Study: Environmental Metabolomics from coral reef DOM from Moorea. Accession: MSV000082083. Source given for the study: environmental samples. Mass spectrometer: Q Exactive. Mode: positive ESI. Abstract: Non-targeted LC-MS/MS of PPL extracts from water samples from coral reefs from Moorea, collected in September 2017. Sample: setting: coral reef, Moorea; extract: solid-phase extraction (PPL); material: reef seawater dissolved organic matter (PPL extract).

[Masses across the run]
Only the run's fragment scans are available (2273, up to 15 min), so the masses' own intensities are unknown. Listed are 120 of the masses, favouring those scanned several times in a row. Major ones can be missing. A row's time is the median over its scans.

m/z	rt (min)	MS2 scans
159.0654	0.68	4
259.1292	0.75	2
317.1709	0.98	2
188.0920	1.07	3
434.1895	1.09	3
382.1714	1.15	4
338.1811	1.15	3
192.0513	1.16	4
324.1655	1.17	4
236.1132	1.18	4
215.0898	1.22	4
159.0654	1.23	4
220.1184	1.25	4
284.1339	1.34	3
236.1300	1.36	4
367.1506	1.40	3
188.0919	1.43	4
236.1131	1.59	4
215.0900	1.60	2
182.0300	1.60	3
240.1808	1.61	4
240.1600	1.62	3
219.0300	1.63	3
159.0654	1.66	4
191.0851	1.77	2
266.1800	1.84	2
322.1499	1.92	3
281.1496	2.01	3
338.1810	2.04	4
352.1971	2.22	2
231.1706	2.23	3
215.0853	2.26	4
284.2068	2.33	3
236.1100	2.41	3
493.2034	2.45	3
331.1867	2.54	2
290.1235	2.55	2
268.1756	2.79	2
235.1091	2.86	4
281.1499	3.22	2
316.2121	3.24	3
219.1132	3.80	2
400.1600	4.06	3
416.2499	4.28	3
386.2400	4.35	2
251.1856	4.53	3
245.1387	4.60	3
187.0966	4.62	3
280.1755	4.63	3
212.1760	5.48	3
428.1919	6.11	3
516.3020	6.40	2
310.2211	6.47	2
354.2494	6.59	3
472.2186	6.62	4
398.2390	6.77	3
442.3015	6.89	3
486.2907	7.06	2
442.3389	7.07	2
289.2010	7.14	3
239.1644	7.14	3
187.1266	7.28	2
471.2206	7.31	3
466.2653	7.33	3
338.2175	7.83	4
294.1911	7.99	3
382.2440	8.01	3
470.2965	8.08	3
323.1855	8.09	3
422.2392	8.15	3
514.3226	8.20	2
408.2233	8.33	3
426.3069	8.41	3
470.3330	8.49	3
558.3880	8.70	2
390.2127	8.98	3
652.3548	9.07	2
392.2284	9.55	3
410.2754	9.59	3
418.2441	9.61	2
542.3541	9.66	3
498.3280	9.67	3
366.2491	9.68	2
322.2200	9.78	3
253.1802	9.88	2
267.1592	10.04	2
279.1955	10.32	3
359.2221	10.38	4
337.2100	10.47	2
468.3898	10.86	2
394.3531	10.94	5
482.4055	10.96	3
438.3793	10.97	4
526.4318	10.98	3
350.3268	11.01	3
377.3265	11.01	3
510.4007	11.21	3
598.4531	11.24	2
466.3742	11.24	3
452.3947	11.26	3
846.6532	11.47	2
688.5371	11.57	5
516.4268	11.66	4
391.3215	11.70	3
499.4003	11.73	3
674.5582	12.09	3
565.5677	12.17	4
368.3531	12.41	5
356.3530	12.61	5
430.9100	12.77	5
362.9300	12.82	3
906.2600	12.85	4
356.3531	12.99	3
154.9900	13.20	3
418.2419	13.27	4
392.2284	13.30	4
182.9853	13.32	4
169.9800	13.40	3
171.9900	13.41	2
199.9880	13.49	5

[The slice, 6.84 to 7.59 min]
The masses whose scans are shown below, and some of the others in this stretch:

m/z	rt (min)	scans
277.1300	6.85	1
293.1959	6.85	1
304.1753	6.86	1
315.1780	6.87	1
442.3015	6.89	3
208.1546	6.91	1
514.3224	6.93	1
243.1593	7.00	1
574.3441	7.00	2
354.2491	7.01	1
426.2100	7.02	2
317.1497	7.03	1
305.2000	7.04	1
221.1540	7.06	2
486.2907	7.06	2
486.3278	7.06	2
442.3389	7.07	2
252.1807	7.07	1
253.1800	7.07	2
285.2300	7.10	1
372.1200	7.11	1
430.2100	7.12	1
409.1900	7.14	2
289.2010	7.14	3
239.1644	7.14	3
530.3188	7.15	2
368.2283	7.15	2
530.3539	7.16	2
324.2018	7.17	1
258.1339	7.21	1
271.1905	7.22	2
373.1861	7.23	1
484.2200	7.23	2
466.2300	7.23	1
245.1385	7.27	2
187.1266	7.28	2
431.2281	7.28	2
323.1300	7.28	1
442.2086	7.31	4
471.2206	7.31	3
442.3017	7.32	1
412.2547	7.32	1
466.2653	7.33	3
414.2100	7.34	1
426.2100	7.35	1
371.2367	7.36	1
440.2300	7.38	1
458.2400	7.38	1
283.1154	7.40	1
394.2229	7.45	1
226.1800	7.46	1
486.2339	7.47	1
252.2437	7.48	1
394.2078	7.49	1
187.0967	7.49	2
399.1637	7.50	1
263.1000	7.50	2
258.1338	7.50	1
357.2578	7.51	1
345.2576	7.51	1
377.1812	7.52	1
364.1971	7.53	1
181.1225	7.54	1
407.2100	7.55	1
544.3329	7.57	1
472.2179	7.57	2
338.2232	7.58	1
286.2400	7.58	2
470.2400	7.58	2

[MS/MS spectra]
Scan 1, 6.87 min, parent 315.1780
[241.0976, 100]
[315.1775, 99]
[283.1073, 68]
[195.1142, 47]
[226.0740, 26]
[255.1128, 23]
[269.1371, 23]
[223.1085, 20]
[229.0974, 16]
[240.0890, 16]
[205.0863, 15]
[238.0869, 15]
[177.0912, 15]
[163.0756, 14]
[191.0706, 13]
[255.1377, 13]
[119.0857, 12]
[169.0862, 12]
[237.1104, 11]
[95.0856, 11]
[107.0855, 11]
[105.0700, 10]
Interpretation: Composition C14H28NaO6+; not identified further. This ion alone may not settle the call.

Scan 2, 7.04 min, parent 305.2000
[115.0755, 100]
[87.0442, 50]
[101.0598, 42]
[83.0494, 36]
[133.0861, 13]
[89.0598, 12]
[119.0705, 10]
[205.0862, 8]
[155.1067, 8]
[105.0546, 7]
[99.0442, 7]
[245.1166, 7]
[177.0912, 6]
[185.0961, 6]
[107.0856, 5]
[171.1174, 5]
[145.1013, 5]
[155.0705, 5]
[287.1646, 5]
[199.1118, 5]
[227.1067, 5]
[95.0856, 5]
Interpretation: By mass alone: 171.1174 C13H15+, 155.1067 C9H15O2+, 145.1013 C11H13+, 115.0755 C6H11O2+, 107.0856 C8H11+, 105.0546 C4H9O3+, 101.0598 C5H9O2+, 99.0442 C5H7O2+, 95.0856 C7H11+, 89.0598 C4H9O2+, 87.0442 C4H7O2+, 83.0494 C5H7O+. No confident formula. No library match.

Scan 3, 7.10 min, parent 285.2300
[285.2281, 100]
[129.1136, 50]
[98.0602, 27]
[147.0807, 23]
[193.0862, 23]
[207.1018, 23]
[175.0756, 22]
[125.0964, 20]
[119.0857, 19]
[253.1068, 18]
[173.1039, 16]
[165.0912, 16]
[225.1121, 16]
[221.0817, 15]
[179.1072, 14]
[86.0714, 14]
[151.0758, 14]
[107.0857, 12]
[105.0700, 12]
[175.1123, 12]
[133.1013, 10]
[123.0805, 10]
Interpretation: By mass alone: 173.1039 C6H13N4O2+, 133.1013 C10H13+, 129.1136 C5H13N4+, 119.0857 C9H11+, 107.0857 C8H11+, 105.0700 C8H9+, 98.0602 C5H8NO+, 86.0714 C3H8N3+. No confident formula. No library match.

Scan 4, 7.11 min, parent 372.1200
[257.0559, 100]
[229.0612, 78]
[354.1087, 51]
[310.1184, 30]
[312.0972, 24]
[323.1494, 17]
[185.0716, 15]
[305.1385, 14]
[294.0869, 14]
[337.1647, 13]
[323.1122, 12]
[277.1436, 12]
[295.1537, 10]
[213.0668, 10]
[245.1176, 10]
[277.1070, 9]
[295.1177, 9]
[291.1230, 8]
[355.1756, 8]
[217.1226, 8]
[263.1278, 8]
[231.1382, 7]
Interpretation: Losses from the precursor: H2O to 354.1087. Tentative formulas, best first: C18H18N3O6+, score 0.35. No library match.

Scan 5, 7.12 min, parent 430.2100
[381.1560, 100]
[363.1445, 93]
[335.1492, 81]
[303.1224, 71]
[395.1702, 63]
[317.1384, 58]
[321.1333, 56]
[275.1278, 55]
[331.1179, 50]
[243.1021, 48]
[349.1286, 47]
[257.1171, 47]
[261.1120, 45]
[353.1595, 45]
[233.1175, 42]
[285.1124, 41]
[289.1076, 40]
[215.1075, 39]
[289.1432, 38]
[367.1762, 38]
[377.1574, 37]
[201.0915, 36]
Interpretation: No confident formula. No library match.

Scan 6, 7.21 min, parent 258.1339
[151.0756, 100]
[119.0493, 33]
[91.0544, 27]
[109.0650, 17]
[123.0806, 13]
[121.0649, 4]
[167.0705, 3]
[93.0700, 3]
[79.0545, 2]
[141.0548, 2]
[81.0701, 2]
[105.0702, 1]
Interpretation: Composition C12H20NO5+; not identified further. (p = 1.00).
Fragment ions: 91.0544 C7H7+ (loss of C5H13NO5); 109.0650 C7H9O+ (loss of C5H11NO4); 119.0493 C8H7O+; 123.0806 C8H11O+ (loss of C4H9NO4); 151.0756 C9H11O2+ (loss of C3H9NO3)

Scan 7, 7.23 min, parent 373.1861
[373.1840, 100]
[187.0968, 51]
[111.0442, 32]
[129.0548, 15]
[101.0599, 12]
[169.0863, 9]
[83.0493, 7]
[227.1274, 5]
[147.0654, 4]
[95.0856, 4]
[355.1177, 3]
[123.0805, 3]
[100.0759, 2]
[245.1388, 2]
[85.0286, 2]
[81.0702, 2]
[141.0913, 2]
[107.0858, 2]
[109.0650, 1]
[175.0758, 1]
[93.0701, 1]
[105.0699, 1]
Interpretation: Composition C18H29O8+; not identified further. (p = 0.96).
Fragment ions: 83.0493 C5H7O+; 95.0856 C7H11+; 101.0599 C5H9O2+; 111.0442 C6H7O2+; 123.0805 C8H11O+; 129.0548 C6H9O3+; 147.0654 C6H11O4+; 169.0863 C9H13O3+; 187.0968 C9H15O4+ (loss of C9H14O4); 227.1274 C12H19O4+ (loss of C6H10O4); 373.1840 C18H29O8+ (precursor)

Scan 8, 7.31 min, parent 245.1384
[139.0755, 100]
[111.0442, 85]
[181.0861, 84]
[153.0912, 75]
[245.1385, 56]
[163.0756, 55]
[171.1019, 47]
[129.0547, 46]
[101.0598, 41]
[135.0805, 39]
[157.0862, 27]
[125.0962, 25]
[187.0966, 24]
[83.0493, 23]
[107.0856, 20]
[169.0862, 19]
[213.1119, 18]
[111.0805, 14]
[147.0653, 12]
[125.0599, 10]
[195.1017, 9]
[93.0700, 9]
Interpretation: Composition C12H21O5+; not identified further. (p = 0.98).
Fragment ions: 83.0493 C5H7O+ (loss of C7H14O4); 93.0700 C7H9+ (loss of C5H12O5); 101.0598 C5H9O2+ (loss of C7H12O3); 107.0856 C8H11+ (loss of C4H10O5); 111.0442 C6H7O2+ (loss of C6H14O3); 111.0805 C7H11O+ (loss of C5H10O4); 125.0599 C7H9O2+ (loss of C5H12O3); 125.0962 C8H13O+ (loss of C4H8O4); 129.0547 C6H9O3+ (loss of C6H12O2); 135.0805 C9H11O+; 139.0755 C8H11O2+ (loss of C4H10O3); 147.0653 C6H11O4+ (loss of C6H10O); 153.0912 C9H13O2+ (loss of C3H8O3); 157.0862 C8H13O3+ (loss of C4H8O2); 163.0756 C10H11O2+; 169.0862 C9H13O3+ (loss of C3H8O2); 171.1019 C9H15O3+ (loss of C3H6O2); 181.0861 C10H13O3+; 187.0966 C9H15O4+ (loss of C3H6O); 195.1017 C11H15O3+; 213.1119 C11H17O4+ (loss of CH4O); 245.1385 C12H21O5+ (precursor)

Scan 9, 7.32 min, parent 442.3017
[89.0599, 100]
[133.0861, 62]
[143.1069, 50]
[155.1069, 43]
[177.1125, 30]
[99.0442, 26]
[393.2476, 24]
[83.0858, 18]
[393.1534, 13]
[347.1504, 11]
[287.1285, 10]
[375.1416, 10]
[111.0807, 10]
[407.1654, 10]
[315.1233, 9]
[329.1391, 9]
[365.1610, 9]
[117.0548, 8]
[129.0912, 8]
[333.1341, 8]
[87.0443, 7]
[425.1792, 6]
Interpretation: C20H44NO9+; most likely C20H40O9 as [M+NH4]+. No structure assigned. (p = 0.99).
Fragment ions: 83.0858 C6H11+; 87.0443 C4H7O2+; 89.0599 C4H9O2+; 99.0442 C5H7O2+; 111.0807 C7H11O+; 117.0548 C5H9O3+; 129.0912 C7H13O2+; 133.0861 C6H13O3+; 143.1069 C8H15O2+; 155.1069 C9H15O2+; 177.1125 C8H17O4+; 393.2476 C19H37O8+

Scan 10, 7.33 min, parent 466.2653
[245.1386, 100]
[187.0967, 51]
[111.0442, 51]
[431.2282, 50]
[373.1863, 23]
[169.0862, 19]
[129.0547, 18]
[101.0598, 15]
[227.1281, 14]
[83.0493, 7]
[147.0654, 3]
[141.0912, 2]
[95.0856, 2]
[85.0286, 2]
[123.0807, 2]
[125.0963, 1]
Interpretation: C21H40NO10+; most likely C21H36O10 as [M+NH4]+. No structure assigned. (p = 0.95).
Fragment ions: 83.0493 C5H7O+; 101.0598 C5H9O2+; 111.0442 C6H7O2+; 129.0547 C6H9O3+; 169.0862 C9H13O3+; 187.0967 C9H15O4+; 227.1281 C12H19O4+; 245.1386 C12H21O5+; 373.1863 C18H29O8+; 431.2282 C21H35O9+ (loss of H2O + NH3)

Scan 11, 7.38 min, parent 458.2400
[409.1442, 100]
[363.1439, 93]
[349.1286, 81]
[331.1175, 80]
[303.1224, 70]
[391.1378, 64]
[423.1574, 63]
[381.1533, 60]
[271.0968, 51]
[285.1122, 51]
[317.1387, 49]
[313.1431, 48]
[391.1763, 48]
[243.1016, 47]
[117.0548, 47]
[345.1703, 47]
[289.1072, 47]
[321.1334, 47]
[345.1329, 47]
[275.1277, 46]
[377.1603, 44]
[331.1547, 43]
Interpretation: C22H36NO9+; most likely C22H32O9 as [M+NH4]+. No structure assigned. Some main peaks are unassigned, so the spectrum may be mixed.

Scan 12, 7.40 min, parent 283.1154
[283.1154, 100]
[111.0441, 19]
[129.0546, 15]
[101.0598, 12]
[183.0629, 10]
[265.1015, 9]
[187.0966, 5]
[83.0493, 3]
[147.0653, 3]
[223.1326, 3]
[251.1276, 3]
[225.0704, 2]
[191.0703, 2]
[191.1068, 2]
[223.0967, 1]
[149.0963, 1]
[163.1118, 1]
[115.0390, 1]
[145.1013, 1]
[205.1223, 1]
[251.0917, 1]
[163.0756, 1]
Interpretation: Composition C12H20NaO6+; not identified further. This ion alone may not settle the call. (p = 0.98).
Fragment ions: 83.0493 C5H7O+; 101.0598 C5H9O2+ (loss of C7H11NaO4); 111.0441 C6H7O2+ (loss of C6H13NaO4); 115.0390 C5H7O3+ (loss of C7H13NaO3); 129.0546 C6H9O3+ (loss of C6H11NaO3); 145.1013 C11H13+; 147.0653 C6H11O4+ (loss of C6H9NaO2); 149.0963 C10H13O+; 163.0756 C10H11O2+; 163.1118 C11H15O+; 183.0629 C7H12NaO4+ (loss of C5H8O2); 187.0966 C9H15O4+ (loss of C3H5NaO2); 191.0703 C11H11O3+; 191.1068 C12H15O2+; 223.0967 C12H15O4+; 283.1154 C12H20NaO6+ (precursor)

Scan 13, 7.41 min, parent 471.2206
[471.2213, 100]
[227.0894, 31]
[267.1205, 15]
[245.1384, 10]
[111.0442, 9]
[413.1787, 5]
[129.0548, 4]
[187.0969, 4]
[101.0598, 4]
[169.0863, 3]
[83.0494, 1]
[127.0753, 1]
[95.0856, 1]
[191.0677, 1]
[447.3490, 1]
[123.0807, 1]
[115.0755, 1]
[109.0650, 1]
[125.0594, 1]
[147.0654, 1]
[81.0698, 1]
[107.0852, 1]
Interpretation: Elutes with scan 10, and the two masses fit one molecule, C21H36O10, as [M+NH4]+ there and [M+Na]+ here. That would make the ion C21H36NaO10+.
Fragment ions: 83.0494 C5H7O+; 101.0598 C5H9O2+; 111.0442 C6H7O2+; 127.0753 C7H11O2+; 129.0548 C6H9O3+; 169.0863 C9H13O3+; 187.0969 C9H15O4+; 227.0894 C9H16NaO5+; 245.1384 C12H21O5+; 267.1205 C12H20NaO5+; 413.1787 C18H30NaO9+ (loss of C3H6O); 471.2213 C21H36NaO10+ (precursor)

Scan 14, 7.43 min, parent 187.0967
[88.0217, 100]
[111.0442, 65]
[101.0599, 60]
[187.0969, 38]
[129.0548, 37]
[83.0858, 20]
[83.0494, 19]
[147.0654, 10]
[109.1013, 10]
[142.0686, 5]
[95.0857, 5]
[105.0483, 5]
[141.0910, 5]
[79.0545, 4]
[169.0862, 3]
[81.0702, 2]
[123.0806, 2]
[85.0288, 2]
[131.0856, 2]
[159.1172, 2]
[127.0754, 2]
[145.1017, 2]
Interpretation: Composition C9H15O4+; not identified further. (p = 0.99).
Candidates for C9H14O4 [M+H]+, with the chance of each: 0.16 2-methyl-1,4-dioxecane-5,10-dione, CC1COC(=O)CCCCC(=O)O1; 0.06 6-oxo-6-prop-2-enoxyhexanoic acid, C=CCOC(=O)CCCCC(=O)O; 0.04 2-ethyl-1,3-dioxonane-4,9-dione, CCC1OC(=O)CCCCC(=O)O1; 0.03 1,5-dioxacycloundecane-6,11-dione, O=C1CCCCC(=O)OCCCO1; 0.71 something else
Fragment ions: 83.0494 C5H7O+ (loss of C4H8O3); 83.0858 C6H11+ (loss of C3H4O4); 95.0857 C7H11+ (loss of C2H4O4); 101.0599 C5H9O2+ (loss of C4H6O2); 109.1013 C8H13+ (loss of CH2O4); 111.0442 C6H7O2+ (loss of C3H8O2); 129.0548 C6H9O3+ (loss of C3H6O); 141.0910 C8H13O2+ (loss of CH2O2); 147.0654 C6H11O4+ (loss of C3H4); 187.0969 C9H15O4+ (precursor)

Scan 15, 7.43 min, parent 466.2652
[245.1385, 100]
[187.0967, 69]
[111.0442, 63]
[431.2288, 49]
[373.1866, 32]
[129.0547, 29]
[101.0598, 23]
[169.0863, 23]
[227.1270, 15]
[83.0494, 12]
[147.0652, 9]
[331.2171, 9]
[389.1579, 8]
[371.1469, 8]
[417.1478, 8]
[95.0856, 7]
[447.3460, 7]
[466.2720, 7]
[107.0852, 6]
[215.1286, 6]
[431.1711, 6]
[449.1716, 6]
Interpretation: C21H40NO10+; most likely C21H36O10 as [M+NH4]+. No structure assigned. (p = 0.92).
Fragment ions: 83.0494 C5H7O+; 95.0856 C7H11+; 101.0598 C5H9O2+; 107.0852 C8H11+; 111.0442 C6H7O2+; 129.0547 C6H9O3+; 147.0652 C6H11O4+; 169.0863 C9H13O3+; 187.0967 C9H15O4+; 215.1286 C11H19O4+; 245.1385 C12H21O5+; 373.1866 C18H29O8+; 431.2288 C21H35O9+ (loss of H2O + NH3)

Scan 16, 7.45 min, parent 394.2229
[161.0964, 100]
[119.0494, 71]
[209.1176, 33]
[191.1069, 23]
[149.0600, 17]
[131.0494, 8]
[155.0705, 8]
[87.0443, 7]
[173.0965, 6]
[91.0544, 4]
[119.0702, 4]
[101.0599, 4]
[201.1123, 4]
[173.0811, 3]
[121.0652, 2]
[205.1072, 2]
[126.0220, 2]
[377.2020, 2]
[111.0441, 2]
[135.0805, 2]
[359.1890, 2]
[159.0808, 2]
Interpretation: C21H32NO6+; most likely C21H28O6 as [M+NH4]+. No structure assigned. (p = 0.97).
Candidates for C21H28O6 [M+NH4]+, with the chance of each: 0.33 Bisphenol A bis(2,3-dihydroxypropyl) ether, CC(C)(c1ccc(OCC(O)CO)cc1)c1ccc(OCC(O)CO)cc1; 0.04 CC(C)(c1ccccc1OCC(O)CO)c1ccccc1OCC(O)CO; 0.63 something else
Fragment ions: 87.0443 C4H7O2+; 91.0544 C7H7+; 101.0599 C5H9O2+; 119.0494 C8H7O+; 119.0702 C5H11O3+; 131.0494 C9H7O+; 149.0600 C9H9O2+; 155.0705 C8H11O3+; 161.0964 C11H13O+; 173.0965 C12H13O+; 191.1069 C12H15O2+; 209.1176 C12H17O3+ (loss of C9H15NO3)

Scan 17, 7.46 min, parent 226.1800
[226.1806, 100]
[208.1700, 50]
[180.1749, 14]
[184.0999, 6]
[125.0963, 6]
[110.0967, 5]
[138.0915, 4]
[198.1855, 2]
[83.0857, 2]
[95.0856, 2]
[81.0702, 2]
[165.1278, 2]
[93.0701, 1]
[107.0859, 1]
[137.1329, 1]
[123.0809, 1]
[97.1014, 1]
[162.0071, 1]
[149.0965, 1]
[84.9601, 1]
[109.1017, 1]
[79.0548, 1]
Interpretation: C13H24NO2+; most likely C13H23NO2 as [M+H]+. No structure assigned. (p = 0.85).
Fragment ions: 83.0857 C6H11+ (loss of C7H13NO2); 110.0967 C7H12N+ (loss of C6H12O2); 125.0963 C8H13O+ (loss of C5H11NO); 138.0915 C8H12NO+ (loss of C5H12O); 180.1749 C12H22N+ (loss of CH2O2); 198.1855 C12H24NO+ (loss of CO); 208.1700 C13H22NO+ (loss of H2O); 226.1806 C13H24NO2+ (precursor)

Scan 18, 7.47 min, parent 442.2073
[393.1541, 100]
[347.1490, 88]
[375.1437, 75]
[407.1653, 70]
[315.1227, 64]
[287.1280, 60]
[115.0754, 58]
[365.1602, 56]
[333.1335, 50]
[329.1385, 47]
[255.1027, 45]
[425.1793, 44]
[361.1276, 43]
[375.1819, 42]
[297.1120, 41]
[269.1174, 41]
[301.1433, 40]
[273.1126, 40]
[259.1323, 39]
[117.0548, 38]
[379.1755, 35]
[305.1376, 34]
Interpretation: C21H32NO9+; most likely C21H28O9 as [M+NH4]+. No structure assigned. (p = 0.95).
Fragment ions: 115.0754 C6H11O2+; 117.0548 C5H9O3+; 259.1323 C16H19O3+ (loss of C5H13NO6); 297.1120 C18H17O4+; 301.1433 C18H21O4+; 315.1227 C18H19O5+; 329.1385 C19H21O5+; 333.1335 C18H21O6+; 347.1490 C19H23O6+; 361.1276 C19H21O7+; 365.1602 C19H25O7+ (loss of C2H7NO2); 375.1437 C20H23O7+; 379.1755 C20H27O7+ (loss of CH5NO2); 393.1541 C20H25O8+

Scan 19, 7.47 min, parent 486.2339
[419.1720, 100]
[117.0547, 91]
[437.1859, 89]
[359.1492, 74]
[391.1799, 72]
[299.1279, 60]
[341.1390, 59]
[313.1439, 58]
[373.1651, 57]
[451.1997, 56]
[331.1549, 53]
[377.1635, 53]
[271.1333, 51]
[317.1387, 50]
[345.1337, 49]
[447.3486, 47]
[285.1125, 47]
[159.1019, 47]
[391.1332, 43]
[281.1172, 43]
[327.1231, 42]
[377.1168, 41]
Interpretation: C23H36NO10+; most likely C23H32O10 as [M+NH4]+. No structure assigned.

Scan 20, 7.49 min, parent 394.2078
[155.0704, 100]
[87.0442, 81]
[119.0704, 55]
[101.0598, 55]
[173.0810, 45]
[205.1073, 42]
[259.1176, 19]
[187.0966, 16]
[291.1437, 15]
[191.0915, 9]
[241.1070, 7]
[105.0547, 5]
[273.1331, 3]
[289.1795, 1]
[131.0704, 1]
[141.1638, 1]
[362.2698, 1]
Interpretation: C17H32NO9+; most likely C17H28O9 as [M+NH4]+. No structure assigned. (p = 0.99). Class: Carboxylic acids and derivatives.
Fragment ions: 87.0442 C4H7O2+; 101.0598 C5H9O2+; 105.0547 C4H9O3+; 119.0704 C5H11O3+; 155.0704 C8H11O3+; 173.0810 C8H13O4+; 187.0966 C9H15O4+; 191.0915 C8H15O5+; 205.1073 C9H17O5+ (loss of C8H15NO4); 259.1176 C12H19O6+ (loss of C5H13NO3); 291.1437 C13H23O7+ (loss of C4H9NO2)

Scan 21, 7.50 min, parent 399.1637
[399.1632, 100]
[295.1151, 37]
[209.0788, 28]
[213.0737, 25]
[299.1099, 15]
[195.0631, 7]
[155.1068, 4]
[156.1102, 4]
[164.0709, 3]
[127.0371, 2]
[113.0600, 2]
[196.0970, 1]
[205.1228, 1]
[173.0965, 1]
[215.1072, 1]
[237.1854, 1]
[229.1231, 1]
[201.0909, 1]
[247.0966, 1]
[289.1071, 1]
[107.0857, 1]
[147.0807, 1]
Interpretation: Comes out with scan 20, and the two masses fit one molecule, C17H28O9, as [M+NH4]+ there and [M+Na]+ here. The ion is then C17H28NaO9+.
Candidates for C17H28O9 [M+Na]+, with the chance of each: 0.20 COC(=O)CC(C)OC(=O)CC(C)OC(=O)CC(C)OC(=O)CC(C)O (in silico); 0.80 something else
Fragment ions: 113.0600 C6H9O2+; 127.0371 C4H8NaO3+; 155.1068 C9H15O2+; 195.0631 C8H12NaO4+; 209.0788 C9H14NaO4+ (loss of C8H14O5); 213.0737 C8H14NaO5+ (loss of C9H14O4); 295.1151 C13H20NaO6+ (loss of C4H8O3); 299.1099 C12H20NaO7+ (loss of C5H8O2); 399.1632 C17H28NaO9+ (precursor)

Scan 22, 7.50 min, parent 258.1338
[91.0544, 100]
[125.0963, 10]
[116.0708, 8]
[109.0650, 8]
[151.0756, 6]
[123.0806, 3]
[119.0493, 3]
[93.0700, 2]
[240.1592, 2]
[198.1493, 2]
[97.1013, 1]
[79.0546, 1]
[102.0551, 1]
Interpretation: Best ion formula, uncertain: C12H20NO5+. (p = 0.70).
Fragment ions: 91.0544 C7H7+ (loss of C5H13NO5); 109.0650 C7H9O+ (loss of C5H11NO4); 116.0708 C5H10NO2+ (loss of C7H10O3); 125.0963 C8H13O+ (loss of C4H7NO4); 151.0756 C9H11O2+ (loss of C3H9NO3)

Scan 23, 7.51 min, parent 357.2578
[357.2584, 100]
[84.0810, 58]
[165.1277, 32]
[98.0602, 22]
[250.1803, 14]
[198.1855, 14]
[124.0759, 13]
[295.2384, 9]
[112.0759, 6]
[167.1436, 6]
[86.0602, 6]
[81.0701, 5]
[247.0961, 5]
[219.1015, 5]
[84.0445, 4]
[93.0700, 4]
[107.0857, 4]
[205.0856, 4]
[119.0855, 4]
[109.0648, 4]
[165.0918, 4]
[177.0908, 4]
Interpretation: Tentative formulas, best first: C19H37N2O2S+, score 0.53. The first would be C19H36N2O2S as [M+H]+. Assuming C19H37N2O2S+: peaks explained: 295.2384 C17H31N2O2+, 250.1803 C15H24NO2+, 198.1855 C12H24NO+, 177.0908 C11H13O2+, 167.1436 C11H19O+, 165.1277 C11H17O+, 165.0918 C10H13O2+, 124.0759 C7H10NO+, 119.0855 C9H11+, 112.0759 C6H10NO+, 109.0648 C7H9O+, 107.0857 C8H11+, 98.0602 C5H8NO+, 93.0700 C7H9+, 86.0602 C4H8NO+, 84.0810 C5H10N+, 84.0445 C4H6NO+, 81.0701 C6H9+. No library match.

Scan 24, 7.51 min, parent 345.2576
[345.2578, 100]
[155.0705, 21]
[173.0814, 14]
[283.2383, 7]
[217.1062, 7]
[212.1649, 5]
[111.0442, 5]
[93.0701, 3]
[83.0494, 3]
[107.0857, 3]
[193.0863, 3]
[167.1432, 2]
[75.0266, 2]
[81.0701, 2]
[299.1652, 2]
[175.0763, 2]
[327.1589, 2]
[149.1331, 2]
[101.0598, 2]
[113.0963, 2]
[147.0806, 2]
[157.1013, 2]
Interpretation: By mass alone: 167.1432 C11H19O+, 157.1013 C12H13+, 113.0963 C7H13O+, 111.0442 C6H7O2+, 107.0857 C8H11+, 101.0598 C5H9O2+, 93.0701 C7H9+, 83.0494 C5H7O+, 81.0701 C6H9+. No confident formula. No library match.

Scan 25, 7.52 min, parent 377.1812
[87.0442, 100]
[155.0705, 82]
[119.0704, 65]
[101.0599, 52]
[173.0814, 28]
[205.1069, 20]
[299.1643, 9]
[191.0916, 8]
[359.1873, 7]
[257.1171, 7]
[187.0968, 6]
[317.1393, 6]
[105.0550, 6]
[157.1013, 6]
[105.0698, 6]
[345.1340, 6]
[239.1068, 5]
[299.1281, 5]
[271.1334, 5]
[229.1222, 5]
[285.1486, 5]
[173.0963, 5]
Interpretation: Elutes with scan 20, and together they fit one molecule, C17H28O9, as [M+NH4]+ there and [M+H]+ here. The ion is then C17H29O9+.
Fragment ions: 87.0442 C4H7O2+; 101.0599 C5H9O2+; 105.0550 C4H9O3+; 105.0698 C8H9+; 119.0704 C5H11O3+; 155.0705 C8H11O3+; 157.1013 C12H13+; 173.0814 C8H13O4+; 173.0963 C12H13O+; 187.0968 C9H15O4+ (loss of C8H14O5); 191.0916 C8H15O5+ (loss of C9H14O4); 205.1069 C9H17O5+ (loss of C8H12O4); 229.1222 C15H17O2+; 257.1171 C16H17O3+

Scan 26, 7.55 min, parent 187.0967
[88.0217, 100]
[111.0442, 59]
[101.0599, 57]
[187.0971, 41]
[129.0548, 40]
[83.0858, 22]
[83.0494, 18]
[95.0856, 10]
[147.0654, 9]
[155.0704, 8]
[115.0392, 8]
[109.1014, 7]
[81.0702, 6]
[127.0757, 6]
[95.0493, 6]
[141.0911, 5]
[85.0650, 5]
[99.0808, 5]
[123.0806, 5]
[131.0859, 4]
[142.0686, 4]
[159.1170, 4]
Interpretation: Composition C9H15O4+; not identified further. Possibly formed in the source. (p = 0.99).
Fragment ions: 81.0702 C6H9+ (loss of C3H6O4); 83.0494 C5H7O+ (loss of C4H8O3); 83.0858 C6H11+ (loss of C3H4O4); 85.0650 C5H9O+ (loss of C4H6O3); 95.0493 C6H7O+ (loss of C3H8O3); 95.0856 C7H11+ (loss of C2H4O4); 99.0808 C6H11O+ (loss of C3H4O3); 101.0599 C5H9O2+ (loss of C4H6O2); 109.1014 C8H13+ (loss of CH2O4); 111.0442 C6H7O2+ (loss of C3H8O2); 115.0392 C5H7O3+ (loss of C4H8O); 123.0806 C8H11O+ (loss of CH2O2 + H2O); 127.0757 C7H11O2+ (loss of C2H4O2); 129.0548 C6H9O3+ (loss of C3H6O); 141.0911 C8H13O2+ (loss of CH2O2); 147.0654 C6H11O4+ (loss of C3H4); 155.0704 C8H11O3+ (loss of CH4O); 187.0971 C9H15O4+ (precursor)

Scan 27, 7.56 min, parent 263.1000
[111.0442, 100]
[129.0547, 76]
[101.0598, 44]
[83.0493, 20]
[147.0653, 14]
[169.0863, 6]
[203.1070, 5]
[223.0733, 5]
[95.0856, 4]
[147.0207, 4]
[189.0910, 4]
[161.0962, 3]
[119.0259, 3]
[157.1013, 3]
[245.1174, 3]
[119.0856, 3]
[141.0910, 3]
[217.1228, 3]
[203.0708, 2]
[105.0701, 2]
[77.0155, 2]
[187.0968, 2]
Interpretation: By mass alone: 169.0863 C9H13O3+, 147.0653 C6H11O4+, 129.0547 C6H9O3+, 111.0442 C6H7O2+, 101.0598 C5H9O2+, 83.0493 C5H7O+. No confident formula. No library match.

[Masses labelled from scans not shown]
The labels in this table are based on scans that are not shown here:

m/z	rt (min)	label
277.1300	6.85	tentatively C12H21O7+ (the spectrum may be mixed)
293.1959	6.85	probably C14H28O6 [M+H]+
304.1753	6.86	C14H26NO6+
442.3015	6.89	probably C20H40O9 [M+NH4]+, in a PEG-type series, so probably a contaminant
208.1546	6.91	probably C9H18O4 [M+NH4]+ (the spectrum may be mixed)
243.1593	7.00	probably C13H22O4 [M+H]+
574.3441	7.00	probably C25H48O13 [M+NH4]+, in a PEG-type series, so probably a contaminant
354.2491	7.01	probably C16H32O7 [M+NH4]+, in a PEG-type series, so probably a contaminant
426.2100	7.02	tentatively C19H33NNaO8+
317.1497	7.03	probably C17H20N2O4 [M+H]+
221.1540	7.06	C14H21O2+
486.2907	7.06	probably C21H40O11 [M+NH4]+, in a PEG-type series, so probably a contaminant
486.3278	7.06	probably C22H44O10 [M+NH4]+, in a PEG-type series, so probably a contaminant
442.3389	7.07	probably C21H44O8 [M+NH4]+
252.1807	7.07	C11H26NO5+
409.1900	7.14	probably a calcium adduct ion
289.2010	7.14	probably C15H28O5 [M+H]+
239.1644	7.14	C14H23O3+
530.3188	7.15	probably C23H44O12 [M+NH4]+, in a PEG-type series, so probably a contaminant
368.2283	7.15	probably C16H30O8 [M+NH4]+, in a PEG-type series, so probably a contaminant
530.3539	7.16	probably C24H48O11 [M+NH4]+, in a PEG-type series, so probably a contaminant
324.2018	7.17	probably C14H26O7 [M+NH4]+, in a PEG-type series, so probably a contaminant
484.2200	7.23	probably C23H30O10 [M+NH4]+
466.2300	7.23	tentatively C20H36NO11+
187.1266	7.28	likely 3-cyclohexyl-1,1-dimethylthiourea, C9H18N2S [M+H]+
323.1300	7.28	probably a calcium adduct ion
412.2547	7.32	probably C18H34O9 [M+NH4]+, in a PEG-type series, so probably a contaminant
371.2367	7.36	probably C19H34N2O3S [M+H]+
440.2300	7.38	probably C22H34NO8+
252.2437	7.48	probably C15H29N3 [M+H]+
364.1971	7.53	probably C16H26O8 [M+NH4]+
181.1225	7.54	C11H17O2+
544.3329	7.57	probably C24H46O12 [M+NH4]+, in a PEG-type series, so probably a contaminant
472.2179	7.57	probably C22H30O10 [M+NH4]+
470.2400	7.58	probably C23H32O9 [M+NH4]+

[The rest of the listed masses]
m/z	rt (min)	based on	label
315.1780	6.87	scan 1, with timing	probably [M+Na]+ of the molecule that gives 293.1959 (C14H28O6)
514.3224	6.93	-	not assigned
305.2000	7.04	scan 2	not assigned
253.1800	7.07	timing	probably [M+H-2H2O]+ of the molecule that gives 289.2010 (C15H28O5)
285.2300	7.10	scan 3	not assigned
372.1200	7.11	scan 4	not assigned
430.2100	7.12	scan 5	not assigned
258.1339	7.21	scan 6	C12H20NO5+
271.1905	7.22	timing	probably [M+H-H2O]+ of the molecule that gives 289.2010 (C15H28O5)
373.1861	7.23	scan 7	C18H29O8+
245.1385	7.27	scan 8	C12H21O5+
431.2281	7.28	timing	probably [M+H-H2O]+ of the molecule that gives 466.2653 (C21H36O10)
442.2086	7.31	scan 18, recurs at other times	probably C21H28O9 [M+NH4]+ (perhaps background, or a peak's tail)
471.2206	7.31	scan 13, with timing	probably [M+Na]+ of the molecule that gives 466.2653 (C21H36O10)
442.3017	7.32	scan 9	probably C20H40O9 [M+NH4]+, in a PEG-type series, so probably a contaminant
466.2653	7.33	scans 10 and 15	probably C21H36O10 [M+NH4]+
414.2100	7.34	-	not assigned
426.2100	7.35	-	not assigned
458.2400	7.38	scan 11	probably C22H32O9 [M+NH4]+ (the spectrum may be mixed)
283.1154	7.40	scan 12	probably C12H20NaO6+
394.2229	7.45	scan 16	probably C21H28O6 [M+NH4]+
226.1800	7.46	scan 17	probably C13H23NO2 [M+H]+
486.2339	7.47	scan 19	probably C23H32O10 [M+NH4]+
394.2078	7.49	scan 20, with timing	probably [M+NH4]+ of the molecule that gives 377.1812 (C17H28O9)
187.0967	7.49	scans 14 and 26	C9H15O4+
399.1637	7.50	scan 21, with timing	probably [M+Na]+ of the molecule that gives 377.1812 (C17H28O9)
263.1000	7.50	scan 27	not assigned
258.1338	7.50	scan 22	tentatively C12H20NO5+
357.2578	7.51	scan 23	not assigned
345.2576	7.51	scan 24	not assigned
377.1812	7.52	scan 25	probably C17H28O9 [M+H]+
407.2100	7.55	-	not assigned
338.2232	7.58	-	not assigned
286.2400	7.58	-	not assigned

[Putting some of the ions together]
- At 6.85 min, 2 masses probably come from one molecule, C14H28O6: 293.1959 [M+H]+ and 315.1780 [M+Na]+.
- At 7.14 min, 3 masses probably come from one molecule, C15H28O5: 289.2010 [M+H]+, 271.1905 [M+H-H2O]+ and 253.1800 [M+H-2H2O]+.
- At 7.33 min, 3 masses probably come from one molecule, C21H36O10: 466.2653 [M+NH4]+, 471.2206 [M+Na]+ and 431.2281 [M+H-H2O]+.
- At 7.52 min, 3 masses probably come from one molecule, C17H28O9: 377.1812 [M+H]+, 399.1637 [M+Na]+ and 394.2078 [M+NH4]+.